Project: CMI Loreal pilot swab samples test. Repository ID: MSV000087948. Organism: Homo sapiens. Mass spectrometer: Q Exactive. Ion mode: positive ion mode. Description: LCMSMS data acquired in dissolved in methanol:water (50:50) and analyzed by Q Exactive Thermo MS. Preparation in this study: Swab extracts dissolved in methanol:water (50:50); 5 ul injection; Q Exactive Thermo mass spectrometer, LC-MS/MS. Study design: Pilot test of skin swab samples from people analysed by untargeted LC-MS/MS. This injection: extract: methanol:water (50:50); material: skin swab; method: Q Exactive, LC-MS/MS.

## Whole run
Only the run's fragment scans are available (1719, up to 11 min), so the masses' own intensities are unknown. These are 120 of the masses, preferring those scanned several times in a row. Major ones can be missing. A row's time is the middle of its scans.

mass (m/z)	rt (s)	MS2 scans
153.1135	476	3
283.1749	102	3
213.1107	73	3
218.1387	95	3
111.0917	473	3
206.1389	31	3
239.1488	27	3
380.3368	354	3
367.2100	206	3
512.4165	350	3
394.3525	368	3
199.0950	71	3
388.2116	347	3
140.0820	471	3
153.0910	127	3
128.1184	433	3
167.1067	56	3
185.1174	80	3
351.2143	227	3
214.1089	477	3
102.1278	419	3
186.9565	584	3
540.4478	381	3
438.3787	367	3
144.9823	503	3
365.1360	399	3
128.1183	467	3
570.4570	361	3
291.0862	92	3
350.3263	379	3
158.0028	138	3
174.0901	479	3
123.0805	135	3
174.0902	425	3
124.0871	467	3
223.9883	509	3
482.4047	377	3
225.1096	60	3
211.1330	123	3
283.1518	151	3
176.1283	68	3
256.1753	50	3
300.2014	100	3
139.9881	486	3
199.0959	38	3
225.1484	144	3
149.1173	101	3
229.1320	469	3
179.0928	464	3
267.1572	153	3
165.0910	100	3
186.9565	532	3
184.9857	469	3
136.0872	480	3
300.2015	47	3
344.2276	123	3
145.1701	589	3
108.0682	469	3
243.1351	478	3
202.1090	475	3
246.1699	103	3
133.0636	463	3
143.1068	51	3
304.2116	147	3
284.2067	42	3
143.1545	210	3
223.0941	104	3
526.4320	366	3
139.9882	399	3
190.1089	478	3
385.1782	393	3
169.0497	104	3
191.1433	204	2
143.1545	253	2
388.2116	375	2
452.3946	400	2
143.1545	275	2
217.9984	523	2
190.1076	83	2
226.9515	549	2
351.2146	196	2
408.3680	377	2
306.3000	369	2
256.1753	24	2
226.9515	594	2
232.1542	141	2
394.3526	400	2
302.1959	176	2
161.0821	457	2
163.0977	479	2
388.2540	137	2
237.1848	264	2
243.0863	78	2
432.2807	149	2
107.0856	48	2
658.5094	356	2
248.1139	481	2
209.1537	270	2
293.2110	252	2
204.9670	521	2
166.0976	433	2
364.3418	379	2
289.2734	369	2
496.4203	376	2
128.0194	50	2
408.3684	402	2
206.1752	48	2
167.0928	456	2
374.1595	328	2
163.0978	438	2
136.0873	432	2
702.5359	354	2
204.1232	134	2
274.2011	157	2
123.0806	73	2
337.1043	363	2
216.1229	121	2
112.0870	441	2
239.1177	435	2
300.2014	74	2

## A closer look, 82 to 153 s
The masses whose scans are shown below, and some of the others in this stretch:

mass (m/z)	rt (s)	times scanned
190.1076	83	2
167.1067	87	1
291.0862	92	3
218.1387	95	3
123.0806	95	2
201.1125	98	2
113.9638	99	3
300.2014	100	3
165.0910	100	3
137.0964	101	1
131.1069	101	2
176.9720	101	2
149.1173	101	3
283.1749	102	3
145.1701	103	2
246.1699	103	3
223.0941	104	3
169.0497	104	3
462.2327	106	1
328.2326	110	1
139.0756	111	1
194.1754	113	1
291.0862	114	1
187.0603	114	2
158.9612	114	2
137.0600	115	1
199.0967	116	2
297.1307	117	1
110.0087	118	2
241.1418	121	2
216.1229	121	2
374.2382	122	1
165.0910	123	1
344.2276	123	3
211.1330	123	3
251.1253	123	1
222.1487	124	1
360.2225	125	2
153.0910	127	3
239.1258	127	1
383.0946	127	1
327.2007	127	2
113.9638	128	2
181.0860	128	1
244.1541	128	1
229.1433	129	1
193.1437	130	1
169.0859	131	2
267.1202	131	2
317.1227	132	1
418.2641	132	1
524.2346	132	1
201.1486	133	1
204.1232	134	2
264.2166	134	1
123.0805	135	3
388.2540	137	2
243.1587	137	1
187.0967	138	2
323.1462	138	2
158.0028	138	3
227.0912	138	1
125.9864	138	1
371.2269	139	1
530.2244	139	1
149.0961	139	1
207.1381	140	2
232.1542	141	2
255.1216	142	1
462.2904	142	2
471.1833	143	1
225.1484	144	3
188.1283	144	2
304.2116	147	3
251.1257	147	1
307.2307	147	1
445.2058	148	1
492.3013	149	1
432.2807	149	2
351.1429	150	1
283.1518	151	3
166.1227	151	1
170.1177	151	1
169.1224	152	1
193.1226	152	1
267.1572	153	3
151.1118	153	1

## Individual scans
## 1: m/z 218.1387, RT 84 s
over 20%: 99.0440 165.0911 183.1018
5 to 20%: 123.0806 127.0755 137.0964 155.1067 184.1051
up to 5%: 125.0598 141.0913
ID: C10H20NO4+; most likely C10H16O4 as [M+NH4]+. No structure assigned. (p = 0.99).
Chance of each structure for C10H16O4 [M+NH4]+:
  6,9-dioxo-decanoic acid, CC(=O)CCC(=O)CCCCC(=O)O 18%
  none of these 82%
Annotated peaks:
  99.0440 C5H7O2+
  123.0806 C8H11O+
  125.0598 C7H9O2+
  127.0755 C7H11O2+
  137.0964 C9H13O+
  141.0913 C8H13O2+
  155.1067 C9H15O2+
  165.0911 C10H13O2+
  183.1018 C10H15O3+

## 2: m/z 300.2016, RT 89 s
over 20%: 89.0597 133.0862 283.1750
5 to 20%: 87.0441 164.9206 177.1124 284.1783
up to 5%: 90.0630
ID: [M+NH4]+ of C12H26O7: Hexaethylene glycol, OCCOCCOCCOCCOCCOCCO. (p = 0.94). Class: Organooxygen compounds.
Chance of each structure for C12H26O7 [M+NH4]+:
  Hexaethylene glycol, OCCOCCOCCOCCOCCOCCO 94%
  none of these 6%
Annotated peaks:
  87.0441 C4H7O2+
  89.0597 C4H9O2+ (*CCOCCO)
  133.0862 C6H13O3+ (*CCOCCOCCO)
  283.1750 C12H27O7+

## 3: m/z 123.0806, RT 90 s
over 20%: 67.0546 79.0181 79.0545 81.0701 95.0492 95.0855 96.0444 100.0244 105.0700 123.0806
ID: The ion is C8H11O+. Possibly formed in the source. (p = 1.00).
Annotated peaks:
  67.0546 C5H7+
  79.0181 C5H3O+
  79.0545 C6H7+
  81.0701 C6H9+
  95.0492 C6H7O+
  95.0855 C7H11+
  105.0700 C8H9+
  123.0806 C8H11O+ (precursor)

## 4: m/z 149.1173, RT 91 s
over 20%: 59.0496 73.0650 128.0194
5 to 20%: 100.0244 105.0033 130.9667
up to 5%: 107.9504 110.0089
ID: C7H17O3+; most likely C7H16O3 as [M+H]+. No structure assigned. (p = 0.98). Class: Organooxygen compounds.
Annotated peaks:
  59.0496 C3H7O+
  73.0650 C4H9O+

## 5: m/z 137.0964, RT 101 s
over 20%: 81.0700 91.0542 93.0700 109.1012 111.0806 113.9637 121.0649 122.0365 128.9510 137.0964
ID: Tentative composition C9H13O+. (p = 0.73).
Annotated peaks:
  81.0700 C6H9+
  91.0542 C7H7+
  93.0700 C7H9+
  109.1012 C8H13+
  111.0806 C7H11O+
  121.0649 C8H9O+
  137.0964 C9H13O+ (precursor)

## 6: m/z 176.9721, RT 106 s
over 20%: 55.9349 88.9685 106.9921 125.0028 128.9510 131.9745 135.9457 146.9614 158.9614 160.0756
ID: Likely inorganic or metal-containing ion. (p = 0.80)

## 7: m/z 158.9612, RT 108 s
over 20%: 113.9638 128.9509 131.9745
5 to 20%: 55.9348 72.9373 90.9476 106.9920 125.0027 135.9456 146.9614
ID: Likely inorganic or metal-containing ion. (p = 0.80)

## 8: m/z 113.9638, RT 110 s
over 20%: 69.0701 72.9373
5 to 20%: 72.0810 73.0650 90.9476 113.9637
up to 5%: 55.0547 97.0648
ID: Likely iron adduct ion: FeC2H4NO+. A better scan would help confirm this. (p = 0.95)

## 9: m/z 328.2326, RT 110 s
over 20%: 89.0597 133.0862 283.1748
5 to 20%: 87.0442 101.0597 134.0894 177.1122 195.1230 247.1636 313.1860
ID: [M+NH4]+ of C14H30O7; best candidate, uncertain: CCOCCOCCOCCOCCOCCOCCO. (p = 0.61). Class: Organooxygen compounds.
Chance of each structure for C14H30O7 [M+NH4]+:
  CCOCCOCCOCCOCCOCCOCCO 61%
  none of these 39%
Annotated peaks:
  87.0442 C4H7O2+
  89.0597 C4H9O2+
  101.0597 C5H9O2+
  133.0862 C6H13O3+
  177.1122 C8H17O4+
  195.1230 C8H19O5+
  283.1748 C12H27O7+

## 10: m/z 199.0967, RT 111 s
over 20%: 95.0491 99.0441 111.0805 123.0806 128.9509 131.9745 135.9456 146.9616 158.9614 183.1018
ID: The ion is C10H15O4+. A better scan would help confirm this. Much of the strong signal is not assigned to this ion.

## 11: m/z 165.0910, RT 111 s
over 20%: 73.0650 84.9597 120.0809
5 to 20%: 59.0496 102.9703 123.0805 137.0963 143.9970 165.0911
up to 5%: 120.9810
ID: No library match. Formula: undetermined. By mass alone: 137.0963 C9H13O+, 123.0805 C8H11O+, 120.0809 C8H10N+, 73.0650 C4H9O+, 59.0496 C3H7O+.

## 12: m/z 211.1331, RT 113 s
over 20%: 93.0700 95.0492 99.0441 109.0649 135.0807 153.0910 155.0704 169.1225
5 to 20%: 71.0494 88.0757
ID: C12H19O3+; most likely C12H18O3 as [M+H]+. No structure assigned. (p = 0.87).
Annotated peaks:
  71.0494 C4H7O+
  93.0700 C7H9+
  95.0492 C6H7O+
  99.0441 C5H7O2+
  109.0649 C7H9O+
  135.0807 C9H11O+
  153.0910 C9H13O2+
  155.0704 C8H11O3+
  169.1225 C10H17O2+

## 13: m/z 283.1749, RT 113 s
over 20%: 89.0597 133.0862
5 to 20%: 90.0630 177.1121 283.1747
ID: This mass peaks at the same time as that of scan 2, and the two masses fit one molecule, C12H26O7, as [M+NH4]+ there and [M+H]+ here. [M+H]+ of Hexaethylene glycol (C12H26O7); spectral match. OCCOCCOCCOCCOCCOCCO. Compound class: Organic oxygen compounds / Organooxygen compounds.
Annotated peaks:
  89.0597 C4H9O2+ (*CCOCCO)
  133.0862 C6H13O3+ (*CCOCCOCCO)
  177.1121 C8H17O4+ (*CCOCCOCCOCCO)
  283.1747 C12H27O7+ (precursor)

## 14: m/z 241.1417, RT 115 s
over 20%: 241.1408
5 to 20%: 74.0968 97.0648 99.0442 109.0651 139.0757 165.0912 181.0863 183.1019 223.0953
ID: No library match. Formula: undetermined. By mass alone: 165.0912 C10H13O2+, 99.0442 C5H7O2+, 97.0648 C6H9O+, 74.0968 C4H12N+.

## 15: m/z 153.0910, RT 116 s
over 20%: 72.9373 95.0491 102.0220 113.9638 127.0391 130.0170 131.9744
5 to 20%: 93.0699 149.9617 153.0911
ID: C9H13O2+; most likely C9H12O2 as [M+H]+. No structure assigned. Much of the strong signal is not assigned to this ion.

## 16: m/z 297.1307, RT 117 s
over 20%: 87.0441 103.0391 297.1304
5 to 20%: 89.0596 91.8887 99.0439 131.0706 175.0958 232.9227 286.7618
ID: Tentative composition C13H22NaO6+. This ion alone may not settle the call. (p = 0.70).
Annotated peaks:
  87.0441 C4H7O2+
  89.0596 C4H9O2+
  99.0439 C5H7O2+
  103.0391 C4H7O3+
  131.0706 C6H11O3+
  175.0958 C8H15O4+
  297.1304 C13H22NaO6+ (precursor)

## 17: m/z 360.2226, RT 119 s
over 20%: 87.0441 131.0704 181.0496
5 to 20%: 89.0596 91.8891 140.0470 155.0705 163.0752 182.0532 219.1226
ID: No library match. Formula: undetermined. By mass alone: 155.0705 C8H11O3+, 131.0704 C6H11O3+, 89.0596 C4H9O2+, 87.0441 C4H7O2+.

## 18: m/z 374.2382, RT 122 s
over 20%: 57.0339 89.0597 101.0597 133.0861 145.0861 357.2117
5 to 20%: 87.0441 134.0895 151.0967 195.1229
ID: [M+NH4]+ of C15H32O9; a weak lead is 1,3-bis[2-[2-(2-hydroxyethoxy)ethoxy]ethoxy]propan-2-ol, OCCOCCOCCOCC(O)COCCOCCOCCO or something close to it. (p = 0.50). Class: Glycerolipids.
Chance of each structure for C15H32O9 [M+NH4]+:
  1,3-bis[2-[2-(2-hydroxyethoxy)ethoxy]ethoxy]propan-2-ol, OCCOCCOCCOCC(O)COCCOCCOCCO 32%
  OCCOCCOCC(COCCOCCO)OCCOCCO 7%
  OCCOCCOCCOCCOCCOCCOCC(O)CO 4%
  none of these 57%
Annotated peaks:
  57.0339 C3H5O+
  87.0441 C4H7O2+
  89.0597 C4H9O2+
  101.0597 C5H9O2+
  133.0861 C6H13O3+
  145.0861 C7H13O3+
  151.0967 C6H15O4+
  195.1229 C8H19O5+
  357.2117 C15H33O9+

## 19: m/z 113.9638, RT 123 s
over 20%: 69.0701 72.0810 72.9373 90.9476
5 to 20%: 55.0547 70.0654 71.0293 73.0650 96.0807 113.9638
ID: Likely iron adduct ion: FeC2H4NO+. A better scan would help confirm this. (p = 0.95)

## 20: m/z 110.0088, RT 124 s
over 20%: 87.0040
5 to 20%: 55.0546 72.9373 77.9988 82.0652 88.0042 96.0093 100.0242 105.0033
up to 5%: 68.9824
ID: Likely magnesium adduct ion: MgC3H4NO2+. (p = 0.94)

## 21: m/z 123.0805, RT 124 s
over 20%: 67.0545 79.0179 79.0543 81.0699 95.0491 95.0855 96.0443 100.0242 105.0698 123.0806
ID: C8H11O+; most likely C8H10O as [M+H]+. No structure assigned. (p = 0.83).
Chance of each structure for C8H10O [M+H]+:
  1-Phenylethanol, CC(O)c1ccccc1 12%
  2-Phenylethanol, OCCc1ccccc1 5%
  2-Methylbenzyl alcohol, Cc1ccccc1CO 5%
  none of these 78%
Annotated peaks:
  67.0545 C5H7+
  79.0179 C5H3O+
  79.0543 C6H7+
  81.0699 C6H9+
  95.0491 C6H7O+
  95.0855 C7H11+
  105.0698 C8H9+
  123.0806 C8H11O+ (precursor)

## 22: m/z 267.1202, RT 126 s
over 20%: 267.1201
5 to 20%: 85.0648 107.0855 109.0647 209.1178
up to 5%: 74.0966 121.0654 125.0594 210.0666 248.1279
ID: C12H20NaO5+; most likely C12H20O5 as [M+Na]+. No structure assigned. This ion alone may not settle the call. (p = 0.80).
Annotated peaks:
  85.0648 C5H9O+
  107.0855 C8H11+
  109.0647 C7H9O+
  121.0654 C8H9O+
  125.0594 C7H9O2+
  209.1178 C12H17O3+
  267.1201 C12H20NaO5+ (precursor)

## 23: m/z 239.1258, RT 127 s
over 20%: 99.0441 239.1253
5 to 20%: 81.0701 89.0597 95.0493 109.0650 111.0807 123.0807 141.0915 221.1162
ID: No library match. Formula: undetermined. Losses from the precursor: H2O to 221.1162. By mass alone: 141.0915 C8H13O2+, 111.0807 C7H11O+, 99.0441 C5H7O2+, 89.0597 C4H9O2+, 81.0701 C6H9+.

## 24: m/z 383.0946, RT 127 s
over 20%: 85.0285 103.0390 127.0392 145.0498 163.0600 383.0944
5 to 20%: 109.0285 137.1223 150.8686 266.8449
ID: Tentative composition C15H20NaO10+. (p = 0.74).
Annotated peaks:
  85.0285 C4H5O2+
  103.0390 C4H7O3+
  109.0285 C6H5O2+
  127.0392 C6H7O3+
  145.0498 C6H9O4+
  163.0600 C6H11O5+
  383.0944 C15H20NaO10+ (precursor)

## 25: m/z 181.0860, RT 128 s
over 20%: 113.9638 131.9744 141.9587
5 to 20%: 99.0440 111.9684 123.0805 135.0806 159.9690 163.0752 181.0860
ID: Tentative composition C10H13O3+. Much of the strong signal is not assigned to this ion.

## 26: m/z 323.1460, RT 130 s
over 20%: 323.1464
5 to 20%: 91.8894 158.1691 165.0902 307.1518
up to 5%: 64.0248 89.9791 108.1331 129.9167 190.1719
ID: Tentative composition C15H24NaO6+. This ion alone may not settle the call.

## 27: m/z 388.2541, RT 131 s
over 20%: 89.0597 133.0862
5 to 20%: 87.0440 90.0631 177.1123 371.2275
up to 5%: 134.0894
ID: Likely Octaethylene glycol, OCCOCCOCCOCCOCCOCCOCCOCCO (C16H34O9, [M+NH4]+). (p = 0.89). Class: Organooxygen compounds.
Chance of each structure for C16H34O9 [M+NH4]+:
  Octaethylene glycol, OCCOCCOCCOCCOCCOCCOCCOCCO 89%
  none of these 11%
Annotated peaks:
  87.0440 C4H7O2+
  89.0597 C4H9O2+ (*CCOCCO)
  133.0862 C6H13O3+ (*CCOCCOCCO)
  177.1123 C8H17O4+ (*CCOCCOCCOCCO)
  371.2275 C16H35O9+

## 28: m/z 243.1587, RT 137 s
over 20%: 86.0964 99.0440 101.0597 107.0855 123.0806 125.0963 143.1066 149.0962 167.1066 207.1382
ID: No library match. Formula: undetermined. Losses from the precursor: 2 H2O to 207.1382. By mass alone: 143.1066 C8H15O2+, 125.0963 C8H13O+, 123.0806 C8H11O+, 107.0855 C8H11+, 101.0597 C5H9O2+, 99.0440 C5H7O2+, 86.0964 C5H12N+.

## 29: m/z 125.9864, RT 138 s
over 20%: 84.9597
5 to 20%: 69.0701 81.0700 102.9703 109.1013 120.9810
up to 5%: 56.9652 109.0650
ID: Likely calcium adduct ion: CaC3H4NO2+. (p = 0.79)

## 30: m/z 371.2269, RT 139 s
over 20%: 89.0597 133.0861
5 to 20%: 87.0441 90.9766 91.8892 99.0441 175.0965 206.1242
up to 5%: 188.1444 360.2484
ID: Appears at about the same time as scan 27, and the two masses fit one molecule, C16H34O9, as [M+NH4]+ there and [M+H]+ here. Likely Octaethylene glycol, OCCOCCOCCOCCOCCOCCOCCOCCO (C16H34O9, [M+H]+). (p = 0.77). Class: Organooxygen compounds.
Chance of each structure for C16H34O9 [M+H]+:
  Octaethylene glycol, OCCOCCOCCOCCOCCOCCOCCOCCO 77%
  none of these 23%
Annotated peaks:
  87.0441 C4H7O2+
  89.0597 C4H9O2+ (*CCOCCO)
  99.0441 C5H7O2+
  133.0861 C6H13O3+ (*CCOCCOCCO)
  175.0965 C8H15O4+

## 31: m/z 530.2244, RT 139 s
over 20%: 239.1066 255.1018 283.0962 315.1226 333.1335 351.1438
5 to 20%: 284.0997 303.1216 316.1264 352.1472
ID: Tentative composition C24H36NO12+. (p = 0.59).
Annotated peaks:
  239.1066 C16H15O2+
  255.1018 C16H15O3+
  283.0962 C17H15O4+
  333.1335 C18H21O6+
  351.1438 C18H23O7+

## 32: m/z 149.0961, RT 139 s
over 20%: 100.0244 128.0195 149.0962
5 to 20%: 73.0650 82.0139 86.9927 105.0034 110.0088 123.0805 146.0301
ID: Tentative composition C10H13O+. Much of the strong signal is not assigned to this ion.

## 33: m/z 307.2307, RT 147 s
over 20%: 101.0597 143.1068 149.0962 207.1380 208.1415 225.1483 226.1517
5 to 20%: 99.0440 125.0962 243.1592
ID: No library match. Formula: undetermined. By mass alone: 101.0597 C5H9O2+, 99.0440 C5H7O2+.

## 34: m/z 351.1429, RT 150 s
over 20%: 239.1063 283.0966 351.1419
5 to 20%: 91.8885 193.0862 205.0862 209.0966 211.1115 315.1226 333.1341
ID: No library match. Ranked ion formulas (unconfirmed): C18H23O7+, score 0.87. The first would be C18H22O7 as [M+H]+. Assuming C18H23O7+: assigned ions: 333.1341 C18H21O6+, 315.1226 C18H19O5+, 283.0966 C17H15O4+, 239.1063 C16H15O2+, 211.1115 C15H15O+, 209.0966 C15H13O+, 205.0862 C12H13O3+, 193.0862 C11H13O3+. Losses from the precursor: 2 H2O to 315.1226, C6H10O4 to 205.0862.

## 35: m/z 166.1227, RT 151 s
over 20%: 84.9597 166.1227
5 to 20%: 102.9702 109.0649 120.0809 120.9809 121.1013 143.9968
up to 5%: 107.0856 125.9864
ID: The ion is C10H16NO+. Much of the strong signal is not assigned to this ion.

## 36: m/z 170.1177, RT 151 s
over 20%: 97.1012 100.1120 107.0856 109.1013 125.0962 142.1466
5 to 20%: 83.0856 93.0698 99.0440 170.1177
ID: C9H16NO2+; most likely C9H15NO2 as [M+H]+. No structure assigned. (p = 0.79).
Annotated peaks:
  83.0856 C6H11+
  93.0698 C7H9+
  97.1012 C7H13+
  99.0440 C5H7O2+
  100.1120 C6H14N+
  107.0856 C8H11+
  109.1013 C8H13+
  125.0962 C8H13O+
  170.1177 C9H16NO2+ (precursor)

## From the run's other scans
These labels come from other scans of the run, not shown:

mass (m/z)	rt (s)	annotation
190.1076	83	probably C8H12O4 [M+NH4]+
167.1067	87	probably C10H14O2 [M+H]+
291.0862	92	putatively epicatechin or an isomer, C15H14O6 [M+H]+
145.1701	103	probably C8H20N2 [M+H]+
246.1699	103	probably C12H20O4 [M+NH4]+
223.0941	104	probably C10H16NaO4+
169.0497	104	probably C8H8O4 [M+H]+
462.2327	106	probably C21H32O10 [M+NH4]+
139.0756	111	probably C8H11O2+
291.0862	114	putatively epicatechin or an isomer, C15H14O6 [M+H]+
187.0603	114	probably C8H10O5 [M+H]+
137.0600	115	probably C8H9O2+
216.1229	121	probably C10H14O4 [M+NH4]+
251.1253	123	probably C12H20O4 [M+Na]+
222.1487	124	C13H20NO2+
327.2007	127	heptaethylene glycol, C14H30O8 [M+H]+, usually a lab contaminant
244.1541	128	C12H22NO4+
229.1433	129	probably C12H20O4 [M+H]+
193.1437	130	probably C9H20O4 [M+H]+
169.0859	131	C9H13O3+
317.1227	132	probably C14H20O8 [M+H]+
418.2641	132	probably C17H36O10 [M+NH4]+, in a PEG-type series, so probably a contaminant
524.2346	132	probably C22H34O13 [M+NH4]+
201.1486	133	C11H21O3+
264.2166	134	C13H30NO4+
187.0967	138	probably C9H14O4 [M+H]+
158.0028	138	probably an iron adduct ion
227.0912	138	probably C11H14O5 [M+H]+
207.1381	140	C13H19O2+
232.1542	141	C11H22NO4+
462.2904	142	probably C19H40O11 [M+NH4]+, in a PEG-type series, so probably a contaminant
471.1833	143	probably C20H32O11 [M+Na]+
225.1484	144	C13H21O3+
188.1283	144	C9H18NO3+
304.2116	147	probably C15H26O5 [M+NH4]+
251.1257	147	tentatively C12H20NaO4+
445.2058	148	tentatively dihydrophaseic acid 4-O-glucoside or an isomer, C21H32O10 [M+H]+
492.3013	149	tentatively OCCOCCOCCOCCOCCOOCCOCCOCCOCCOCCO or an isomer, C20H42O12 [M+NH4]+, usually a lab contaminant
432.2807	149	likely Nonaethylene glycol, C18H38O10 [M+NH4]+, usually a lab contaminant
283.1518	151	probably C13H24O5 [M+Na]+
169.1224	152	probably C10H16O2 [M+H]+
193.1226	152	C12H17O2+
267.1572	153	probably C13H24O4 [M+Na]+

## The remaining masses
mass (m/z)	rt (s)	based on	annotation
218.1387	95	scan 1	probably C10H16O4 [M+NH4]+
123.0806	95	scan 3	C8H11O+
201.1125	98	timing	probably [M+H]+ of the molecule that gives 218.1387 (C10H16O4)
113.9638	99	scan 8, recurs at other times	probably an iron adduct ion (perhaps background, or a peak's tail)
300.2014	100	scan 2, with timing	probably [M+NH4]+ of the molecule that gives 283.1749 (putatively Hexaethylene glycol), usually a lab contaminant
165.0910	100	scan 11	unknown
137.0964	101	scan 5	tentatively C9H13O+
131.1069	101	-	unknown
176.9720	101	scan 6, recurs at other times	probably an inorganic or metal-containing ion (perhaps background, or a peak's tail)
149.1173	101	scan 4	probably C7H16O3 [M+H]+
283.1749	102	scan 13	putatively Hexaethylene glycol, C12H26O7 [M+H]+, usually a lab contaminant
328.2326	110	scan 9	tentatively CCOCCOCCOCCOCCOCCOCCO, C14H30O7 [M+NH4]+, usually a lab contaminant
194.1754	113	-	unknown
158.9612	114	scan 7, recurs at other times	probably an inorganic or metal-containing ion (perhaps background, or a peak's tail)
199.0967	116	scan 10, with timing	probably [M+H]+ of the molecule that gives 216.1229 (C10H14O4)
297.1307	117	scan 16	tentatively C13H22NaO6+
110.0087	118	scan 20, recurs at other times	probably a magnesium adduct ion (perhaps background, or a peak's tail)
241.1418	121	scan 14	unknown
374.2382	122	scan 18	tentatively 1,3-bis[2-[2-(2-hydroxyethoxy)ethoxy]ethoxy]propan-2-ol or an isomer, C15H32O9 [M+NH4]+, usually a lab contaminant
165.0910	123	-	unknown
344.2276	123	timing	probably [M+NH4]+ of the molecule that gives 327.2007 (heptaethylene glycol), usually a lab contaminant
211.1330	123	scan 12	probably C12H18O3 [M+H]+
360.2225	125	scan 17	unknown
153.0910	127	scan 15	probably C9H12O2 [M+H]+ (the spectrum may be mixed)
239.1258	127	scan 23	unknown
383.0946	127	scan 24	tentatively C15H20NaO10+
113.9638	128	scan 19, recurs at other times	probably an iron adduct ion (perhaps background, or a peak's tail)
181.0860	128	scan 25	tentatively C10H13O3+ (the spectrum may be mixed)
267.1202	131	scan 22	probably C12H20O5 [M+Na]+
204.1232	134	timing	probably [M+NH4]+ of the molecule that gives 187.0967 (C9H14O4)
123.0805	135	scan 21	probably C8H10O [M+H]+
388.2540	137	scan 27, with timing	probably [M+NH4]+ of the molecule that gives 371.2269 (likely Octaethylene glycol), usually a lab contaminant
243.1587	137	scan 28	unknown
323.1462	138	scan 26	tentatively C15H24NaO6+
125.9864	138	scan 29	probably a calcium adduct ion
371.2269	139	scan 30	likely Octaethylene glycol, C16H34O9 [M+H]+, usually a lab contaminant
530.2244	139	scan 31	tentatively C24H36NO12+
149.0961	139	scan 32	tentatively C10H13O+ (the spectrum may be mixed)
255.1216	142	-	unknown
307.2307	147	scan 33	unknown
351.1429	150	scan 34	unknown
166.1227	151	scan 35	probably C10H16NO+ (the spectrum may be mixed)
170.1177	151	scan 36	probably C9H15NO2 [M+H]+
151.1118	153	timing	probably [M+H-H2O]+ of the molecule that gives 169.1224 (C10H16O2)

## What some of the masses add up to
- At 95 s, 2 masses probably come from one molecule, C10H16O4: 218.1387 [M+NH4]+ and 201.1125 [M+H]+.
- At 102 s, 2 masses probably come from one molecule, putatively Hexaethylene glycol (C12H26O7), usually a lab contaminant: 283.1749 [M+H]+ and 300.2014 [M+NH4]+.
- At 121 s, 2 masses probably come from one molecule, C10H14O4: 216.1229 [M+NH4]+ and 199.0967 [M+H]+.
- At 127 s, 2 masses probably come from one molecule, heptaethylene glycol (C14H30O8), usually a lab contaminant: 327.2007 [M+H]+ and 344.2276 [M+NH4]+.
- At 138 s, 2 masses probably come from one molecule, C9H14O4: 187.0967 [M+H]+ and 204.1232 [M+NH4]+.
- At 139 s, 2 masses probably come from one molecule, likely Octaethylene glycol (C16H34O9), usually a lab contaminant: 371.2269 [M+H]+ and 388.2540 [M+NH4]+.
- At 152 s, 2 masses probably come from one molecule, C10H16O2: 169.1224 [M+H]+ and 151.1118 [M+H-H2O]+.